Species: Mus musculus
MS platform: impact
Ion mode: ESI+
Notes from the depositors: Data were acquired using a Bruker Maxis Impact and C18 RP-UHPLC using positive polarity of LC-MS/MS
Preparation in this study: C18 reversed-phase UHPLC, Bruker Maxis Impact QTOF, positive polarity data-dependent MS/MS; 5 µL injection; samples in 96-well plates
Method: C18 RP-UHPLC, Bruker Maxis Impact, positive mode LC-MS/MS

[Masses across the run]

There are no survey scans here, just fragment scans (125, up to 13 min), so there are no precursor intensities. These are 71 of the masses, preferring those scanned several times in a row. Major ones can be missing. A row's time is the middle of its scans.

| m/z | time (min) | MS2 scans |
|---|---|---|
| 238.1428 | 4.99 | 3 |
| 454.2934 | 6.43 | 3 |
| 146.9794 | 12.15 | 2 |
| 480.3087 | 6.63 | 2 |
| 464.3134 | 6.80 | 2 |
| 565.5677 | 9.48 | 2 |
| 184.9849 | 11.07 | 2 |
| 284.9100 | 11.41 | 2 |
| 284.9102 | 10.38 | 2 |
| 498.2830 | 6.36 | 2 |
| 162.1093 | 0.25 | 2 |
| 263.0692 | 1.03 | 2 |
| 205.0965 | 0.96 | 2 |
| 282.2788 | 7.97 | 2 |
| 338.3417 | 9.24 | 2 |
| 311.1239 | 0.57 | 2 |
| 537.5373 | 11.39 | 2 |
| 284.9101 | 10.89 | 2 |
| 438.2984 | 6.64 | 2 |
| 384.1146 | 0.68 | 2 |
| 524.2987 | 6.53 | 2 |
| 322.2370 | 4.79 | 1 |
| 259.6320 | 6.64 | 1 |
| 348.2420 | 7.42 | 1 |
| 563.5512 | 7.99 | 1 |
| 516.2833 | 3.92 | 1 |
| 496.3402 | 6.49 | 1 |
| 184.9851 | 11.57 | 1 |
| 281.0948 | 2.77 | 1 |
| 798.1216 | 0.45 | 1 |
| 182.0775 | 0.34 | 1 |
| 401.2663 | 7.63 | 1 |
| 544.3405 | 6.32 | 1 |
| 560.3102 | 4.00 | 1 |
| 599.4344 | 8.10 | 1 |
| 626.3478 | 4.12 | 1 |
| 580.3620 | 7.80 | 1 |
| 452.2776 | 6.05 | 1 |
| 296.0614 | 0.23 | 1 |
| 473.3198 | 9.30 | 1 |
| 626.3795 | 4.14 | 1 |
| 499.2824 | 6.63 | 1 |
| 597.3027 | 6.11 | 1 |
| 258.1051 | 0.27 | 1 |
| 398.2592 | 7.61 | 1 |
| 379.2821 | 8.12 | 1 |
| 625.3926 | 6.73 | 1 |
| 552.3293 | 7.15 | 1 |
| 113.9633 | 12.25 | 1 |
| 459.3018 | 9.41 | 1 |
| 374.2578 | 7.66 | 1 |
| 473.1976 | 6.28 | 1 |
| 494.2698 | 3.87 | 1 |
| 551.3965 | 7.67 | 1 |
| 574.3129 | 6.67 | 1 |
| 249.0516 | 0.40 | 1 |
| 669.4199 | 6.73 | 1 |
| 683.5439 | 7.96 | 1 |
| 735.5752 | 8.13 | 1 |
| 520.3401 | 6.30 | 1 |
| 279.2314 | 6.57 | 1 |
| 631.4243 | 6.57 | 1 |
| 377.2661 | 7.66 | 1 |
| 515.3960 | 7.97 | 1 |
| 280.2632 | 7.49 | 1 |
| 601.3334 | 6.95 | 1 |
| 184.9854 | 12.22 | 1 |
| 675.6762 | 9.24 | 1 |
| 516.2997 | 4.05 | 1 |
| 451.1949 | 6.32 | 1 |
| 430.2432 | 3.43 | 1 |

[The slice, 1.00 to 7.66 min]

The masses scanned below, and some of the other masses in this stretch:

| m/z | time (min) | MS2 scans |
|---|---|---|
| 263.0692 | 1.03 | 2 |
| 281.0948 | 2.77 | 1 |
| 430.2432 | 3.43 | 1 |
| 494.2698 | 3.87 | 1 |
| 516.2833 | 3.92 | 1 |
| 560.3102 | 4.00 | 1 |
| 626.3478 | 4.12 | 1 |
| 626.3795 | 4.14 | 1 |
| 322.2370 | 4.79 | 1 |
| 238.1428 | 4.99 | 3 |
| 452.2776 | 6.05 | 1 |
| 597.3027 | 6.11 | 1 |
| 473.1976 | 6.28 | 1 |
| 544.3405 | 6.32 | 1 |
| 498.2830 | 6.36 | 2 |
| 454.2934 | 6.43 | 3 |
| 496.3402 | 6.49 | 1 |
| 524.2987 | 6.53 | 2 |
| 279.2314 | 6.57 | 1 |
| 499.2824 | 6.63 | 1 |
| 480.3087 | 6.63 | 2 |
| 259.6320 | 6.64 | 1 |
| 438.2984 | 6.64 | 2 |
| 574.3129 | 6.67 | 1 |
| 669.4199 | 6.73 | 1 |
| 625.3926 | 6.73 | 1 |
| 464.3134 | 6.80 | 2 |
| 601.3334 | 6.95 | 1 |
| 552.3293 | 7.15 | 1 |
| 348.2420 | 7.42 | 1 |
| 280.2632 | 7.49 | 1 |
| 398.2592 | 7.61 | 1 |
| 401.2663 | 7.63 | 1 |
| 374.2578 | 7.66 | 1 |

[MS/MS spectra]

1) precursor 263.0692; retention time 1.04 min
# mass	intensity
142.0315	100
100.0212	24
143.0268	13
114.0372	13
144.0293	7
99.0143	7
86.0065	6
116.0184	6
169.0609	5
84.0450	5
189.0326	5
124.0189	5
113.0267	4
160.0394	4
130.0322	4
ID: Tentative formulas, best first: C9H15N2O5S+, score 0.69. Top candidate: [M+H]+ of C9H14N2O5S. If C9H15N2O5S+: fragments: 189.0326 C6H9N2O3S+, 169.0609 C7H9N2O3+, 144.0293 C5H6NO4+, 143.0268 C5H7N2OS+, 142.0315 C6H8NOS+, 114.0372 C5H8NS+, 100.0212 C4H6NS+, 86.0065 C3H4NS+, 84.0450 C4H6NO+.

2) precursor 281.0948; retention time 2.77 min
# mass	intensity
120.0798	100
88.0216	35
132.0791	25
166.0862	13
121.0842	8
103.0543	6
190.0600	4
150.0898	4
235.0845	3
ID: [M+H]+ of C13H16N2O3S; probably 3-phenyl-2-(1,3-thiazolidine-4-carbonylamino)propanoic acid, O=C(O)C(Cc1ccccc1)NC(=O)C1CSCN1 or a near isomer. Estimated probability 0.72. Likely class: Carboxylic acids and derivatives.
Assigned peaks: 88.0216: C3H6NS+ (loss of C10H11NO3) | 103.0543: C8H7+ (loss of C5H10N2O3S) | 120.0798: C8H10N+ (loss of C5H7NO3S) | 166.0862: C9H12NO2+ (loss of C4H5NOS)

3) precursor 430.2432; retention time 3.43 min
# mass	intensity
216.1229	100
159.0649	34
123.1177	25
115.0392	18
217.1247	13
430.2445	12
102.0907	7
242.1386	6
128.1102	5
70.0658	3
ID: Likely COC(=O)CCC(=O)OCCN1C(C)(C)CC(OC(=O)CCC(=O)OC)CC1(C)C (C21H35NO8, [M+H]+). Estimated probability 0.78. Likely class: Carboxylic acids and derivatives.
Structure candidates for C21H35NO8 [M+H]+, most likely first: COC(=O)CCC(=O)OCCN1C(C)(C)CC(OC(=O)CCC(=O)OC)CC1(C)C 0.78 | not listed 0.22
Assigned peaks: 102.0907: C5H12NO+ | 115.0392: C5H7O3+ | 159.0649: C7H11O4+ | 216.1229: C10H18NO4+ | 242.1386: C12H20NO4+ (loss of C9H16O4) | 430.2445: C21H36NO8+ (precursor)

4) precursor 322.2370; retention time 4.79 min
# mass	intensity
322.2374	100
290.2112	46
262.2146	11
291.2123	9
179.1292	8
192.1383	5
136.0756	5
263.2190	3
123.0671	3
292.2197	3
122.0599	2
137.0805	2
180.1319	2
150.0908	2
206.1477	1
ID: [M+H]+ of C19H31NO3; a weak lead is methyl 12-(5-hydroxy-6-methyl-2-pyridinyl)dodecanoate, COC(=O)CCCCCCCCCCCc1ccc(O)c(C)n1 or something close to it. Estimated probability 0.50.
Structure candidates for C19H31NO3 [M+H]+, most likely first: methyl 12-(5-hydroxy-6-methyl-2-pyridinyl)dodecanoate, COC(=O)CCCCCCCCCCCc1ccc(O)c(C)n1 0.27 | not listed 0.73
Assigned peaks: 122.0599: C7H8NO+ | 136.0756: C8H10NO+ (loss of C11H22O2) | 179.1292: C11H17NO+• | 192.1383: C12H18NO+ (loss of C7H14O2) | 262.2146: C17H28NO+ (loss of C2H4O2) | 290.2112: C18H28NO2+ (loss of CH4O) | 322.2374: C19H32NO3+ (precursor)

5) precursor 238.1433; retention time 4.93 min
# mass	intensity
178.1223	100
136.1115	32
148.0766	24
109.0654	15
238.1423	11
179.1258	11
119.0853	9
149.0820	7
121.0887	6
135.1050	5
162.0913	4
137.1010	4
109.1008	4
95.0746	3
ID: Ion C13H20NO3+, likely [M+H]+ of C13H19NO3; structure open. Estimated probability 0.84.
Assigned peaks: 119.0853: C9H11+ (loss of C4H9NO3) | 136.1115: C9H14N+ (loss of C4H6O3) | 162.0913: C10H12NO+ (loss of C3H8O2) | 178.1223: C11H16NO+ (loss of C2H4O2) | 238.1423: C13H20NO3+ (precursor)

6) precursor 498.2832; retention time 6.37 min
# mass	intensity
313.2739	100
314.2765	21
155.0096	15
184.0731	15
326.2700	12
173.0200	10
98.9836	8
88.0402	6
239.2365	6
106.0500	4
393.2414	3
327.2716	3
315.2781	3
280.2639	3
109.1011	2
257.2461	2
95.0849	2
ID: Probably LPS 16:0, C22H44NO9P, as [M+H]+. Estimated probability 0.76.
Assigned peaks: 98.9836: H4O4P+ | 155.0096: C3H8O5P+ | 173.0200: C3H10O6P+ | 184.0731: C5H15NO4P+ | 239.2365: C16H31O+ | 313.2739: C19H37O3+ (loss of C3H8NO6P)

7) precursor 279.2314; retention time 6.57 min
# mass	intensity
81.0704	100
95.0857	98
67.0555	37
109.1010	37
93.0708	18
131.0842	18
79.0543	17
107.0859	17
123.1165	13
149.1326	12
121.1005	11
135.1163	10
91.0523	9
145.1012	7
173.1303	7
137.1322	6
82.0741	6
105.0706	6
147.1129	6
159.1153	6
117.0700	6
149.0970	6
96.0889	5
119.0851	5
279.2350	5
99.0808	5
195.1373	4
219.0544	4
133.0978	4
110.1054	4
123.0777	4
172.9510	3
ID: Probably FA 18:3, C18H30O2, as [M+H]+. Estimated probability 0.81.
Assigned peaks: 79.0543: C6H7+ | 81.0704: C6H9+ (loss of C12H22O2) | 95.0857: C7H11+ (loss of C11H20O2) | 99.0808: C6H11O+ (loss of C12H20O) | 107.0859: C8H11+ (loss of C10H20O2) | 109.1010: C8H13+ (loss of C10H18O2) | 117.0700: C9H9+ | 119.0851: C9H11+ (loss of C9H20O2) | 121.1005: C9H13+ (loss of C9H18O2) | 123.1165: C9H15+ (loss of C9H16O2) | 131.0842: C10H11+ | 135.1163: C10H15+ (loss of C8H16O2) | 137.1322: C10H17+ (loss of C8H14O2) | 145.1012: C11H13+ | 149.1326: C11H17+ (loss of C7H14O2) | 195.1373: C12H19O2+ (loss of C6H12)

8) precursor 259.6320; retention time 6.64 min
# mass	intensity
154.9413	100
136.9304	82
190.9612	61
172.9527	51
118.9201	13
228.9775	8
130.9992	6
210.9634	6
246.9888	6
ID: Reads as inorganic or metal-containing ion. Estimated probability 0.80.

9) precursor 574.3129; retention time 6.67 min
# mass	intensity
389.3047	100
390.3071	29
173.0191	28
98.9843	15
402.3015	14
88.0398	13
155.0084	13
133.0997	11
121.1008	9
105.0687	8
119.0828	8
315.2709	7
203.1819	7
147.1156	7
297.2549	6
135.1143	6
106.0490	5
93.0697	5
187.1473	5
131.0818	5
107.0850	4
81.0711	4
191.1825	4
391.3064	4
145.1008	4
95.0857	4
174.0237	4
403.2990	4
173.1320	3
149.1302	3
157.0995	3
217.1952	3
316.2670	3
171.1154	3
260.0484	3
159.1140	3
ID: Tentatively the lipid LPS 22:4 (C28H48NO9P, [M+H]+). Estimated probability 0.58.
Assigned peaks: 88.0398: C3H6NO2+ | 93.0697: C7H9+ | 98.9843: H4O4P+ | 105.0687: C8H9+ | 106.0490: C3H8NO3+ | 107.0850: C8H11+ | 121.1008: C9H13+ | 145.1008: C11H13+ | 147.1156: C11H15+ | 187.1473: C14H19+ | 389.3047: C25H41O3+ (loss of C3H8NO6P)

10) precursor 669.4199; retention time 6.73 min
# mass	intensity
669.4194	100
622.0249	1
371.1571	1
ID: Composition C34H62NaO11+; not identified further. This ion alone may not settle the call.

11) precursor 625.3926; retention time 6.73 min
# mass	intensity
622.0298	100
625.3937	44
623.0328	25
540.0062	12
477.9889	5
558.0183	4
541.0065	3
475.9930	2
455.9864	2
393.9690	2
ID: Composition C32H58NaO10+; not identified further. This ion alone may not settle the call. Some main peaks are unassigned, so the spectrum may be mixed.

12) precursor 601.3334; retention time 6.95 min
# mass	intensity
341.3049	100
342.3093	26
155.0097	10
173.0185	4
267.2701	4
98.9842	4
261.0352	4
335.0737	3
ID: Probably LPI 18:0, C27H53O12P, as [M+H]+. Estimated probability 0.78.
Assigned peaks: 98.9842: H4O4P+ | 155.0097: C3H8O5P+ | 341.3049: C21H41O3+

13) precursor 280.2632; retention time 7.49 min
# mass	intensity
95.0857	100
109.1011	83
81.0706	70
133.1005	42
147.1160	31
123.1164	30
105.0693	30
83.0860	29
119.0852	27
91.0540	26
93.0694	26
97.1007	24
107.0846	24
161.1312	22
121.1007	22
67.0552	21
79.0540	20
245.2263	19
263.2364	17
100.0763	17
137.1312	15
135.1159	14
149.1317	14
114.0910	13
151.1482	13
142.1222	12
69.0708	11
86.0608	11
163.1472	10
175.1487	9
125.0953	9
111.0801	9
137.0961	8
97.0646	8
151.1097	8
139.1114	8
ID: Tentatively the lipid FA 18:2 amide (C18H33NO, [M+H]+). Estimated probability 0.65.
Assigned peaks: 79.0540: C6H7+ | 81.0706: C6H9+ (loss of C12H25NO) | 83.0860: C6H11+ (loss of C12H23NO) | 91.0540: C7H7+ | 93.0694: C7H9+ (loss of C11H25NO) | 95.0857: C7H11+ (loss of C11H23NO) | 97.0646: C6H9O+ (loss of C12H25N) | 97.1007: C7H13+ (loss of C11H21NO) | 100.0763: C5H10NO+ (loss of C13H24) | 105.0693: C8H9+ | 107.0846: C8H11+ (loss of C10H23NO) | 109.1011: C8H13+ (loss of C10H21NO) | 111.0801: C7H11O+ (loss of C11H23N) | 114.0910: C6H12NO+ (loss of C12H22) | 119.0852: C9H11+ | 121.1007: C9H13+ (loss of C9H21NO) | 123.1164: C9H15+ (loss of C9H19NO) | 125.0953: C8H13O+ (loss of C10H21N) | 133.1005: C10H13+ | 135.1159: C10H15+ (loss of C8H19NO) | 137.0961: C9H13O+ (loss of C9H21N) | 137.1312: C10H17+ (loss of C8H17NO) | 139.1114: C9H15O+ (loss of C9H19N) | 142.1222: C8H16NO+ (loss of C10H18) | 147.1160: C11H15+ | 149.1317: C11H17+ (loss of C7H17NO) | 151.1482: C11H19+ (loss of C7H15NO) | 163.1472: C12H19+ (loss of C6H15NO) | 245.2263: C18H29+ (loss of H2O + NH3) | 263.2364: C18H31O+ (loss of NH3)

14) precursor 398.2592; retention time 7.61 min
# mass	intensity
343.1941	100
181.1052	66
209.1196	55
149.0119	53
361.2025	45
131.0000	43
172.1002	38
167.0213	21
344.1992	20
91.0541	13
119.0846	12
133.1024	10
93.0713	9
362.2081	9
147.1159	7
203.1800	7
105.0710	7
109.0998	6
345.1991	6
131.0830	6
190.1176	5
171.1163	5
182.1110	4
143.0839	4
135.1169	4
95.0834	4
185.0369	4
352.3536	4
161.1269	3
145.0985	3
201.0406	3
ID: Fragments with one fitting formula: 147.1159 C11H15+, 119.0846 C9H11+, 91.0541 C7H7+.

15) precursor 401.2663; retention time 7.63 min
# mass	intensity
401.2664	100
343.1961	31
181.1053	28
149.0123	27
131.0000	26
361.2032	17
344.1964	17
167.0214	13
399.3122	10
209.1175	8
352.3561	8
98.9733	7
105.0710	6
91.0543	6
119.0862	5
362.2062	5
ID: Composition C23H38NaO4+; not identified further. This ion alone may not settle the call. Some main peaks are unassigned, so the spectrum may be mixed.

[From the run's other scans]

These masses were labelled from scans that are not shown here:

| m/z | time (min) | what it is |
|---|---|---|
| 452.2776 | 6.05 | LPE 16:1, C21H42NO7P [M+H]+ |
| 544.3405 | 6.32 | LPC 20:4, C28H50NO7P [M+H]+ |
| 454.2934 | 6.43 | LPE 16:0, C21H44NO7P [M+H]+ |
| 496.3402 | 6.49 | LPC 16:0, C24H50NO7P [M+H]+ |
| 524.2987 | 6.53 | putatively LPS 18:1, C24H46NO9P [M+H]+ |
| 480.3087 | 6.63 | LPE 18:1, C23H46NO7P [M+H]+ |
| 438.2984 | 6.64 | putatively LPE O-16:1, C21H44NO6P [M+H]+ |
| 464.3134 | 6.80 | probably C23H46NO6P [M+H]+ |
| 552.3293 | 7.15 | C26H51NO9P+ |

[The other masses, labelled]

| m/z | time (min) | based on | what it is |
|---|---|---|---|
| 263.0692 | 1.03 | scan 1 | not assigned |
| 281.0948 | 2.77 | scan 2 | likely 3-phenyl-2-(1,3-thiazolidine-4-carbonylamino)propanoic acid or an isomer, C13H16N2O3S [M+H]+ |
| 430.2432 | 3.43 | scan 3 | likely COC(=O)CCC(=O)OCCN1C(C)(C)CC(OC(=O)CCC(=O)OC)CC1(C)C, C21H35NO8 [M+H]+, usually a lab contaminant |
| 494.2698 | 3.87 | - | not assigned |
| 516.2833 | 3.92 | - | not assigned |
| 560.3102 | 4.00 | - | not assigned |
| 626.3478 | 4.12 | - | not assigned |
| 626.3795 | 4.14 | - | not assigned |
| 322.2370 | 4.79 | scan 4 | tentatively methyl 12-(5-hydroxy-6-methyl-2-pyridinyl)dodecanoate or an isomer, C19H31NO3 [M+H]+ |
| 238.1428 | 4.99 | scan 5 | probably C13H19NO3 [M+H]+ |
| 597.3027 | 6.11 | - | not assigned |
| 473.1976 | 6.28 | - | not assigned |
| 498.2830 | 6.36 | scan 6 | likely LPS 16:0, C22H44NO9P [M+H]+ |
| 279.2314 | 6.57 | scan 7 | likely FA 18:3, C18H30O2 [M+H]+ |
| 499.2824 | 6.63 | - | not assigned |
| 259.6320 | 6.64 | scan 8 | probably an inorganic or metal-containing ion |
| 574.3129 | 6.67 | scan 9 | tentatively LPS 22:4, C28H48NO9P [M+H]+ |
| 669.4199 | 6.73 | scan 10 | probably C34H62NaO11+ |
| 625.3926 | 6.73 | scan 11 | probably C32H58NaO10+ (the spectrum may be mixed) |
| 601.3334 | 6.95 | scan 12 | likely LPI 18:0, C27H53O12P [M+H]+ |
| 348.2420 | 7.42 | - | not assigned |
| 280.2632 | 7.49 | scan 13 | tentatively FA 18:2 amide, C18H33NO [M+H]+ |
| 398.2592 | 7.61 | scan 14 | not assigned |
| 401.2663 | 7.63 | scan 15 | probably C23H38NaO4+ (the spectrum may be mixed) |
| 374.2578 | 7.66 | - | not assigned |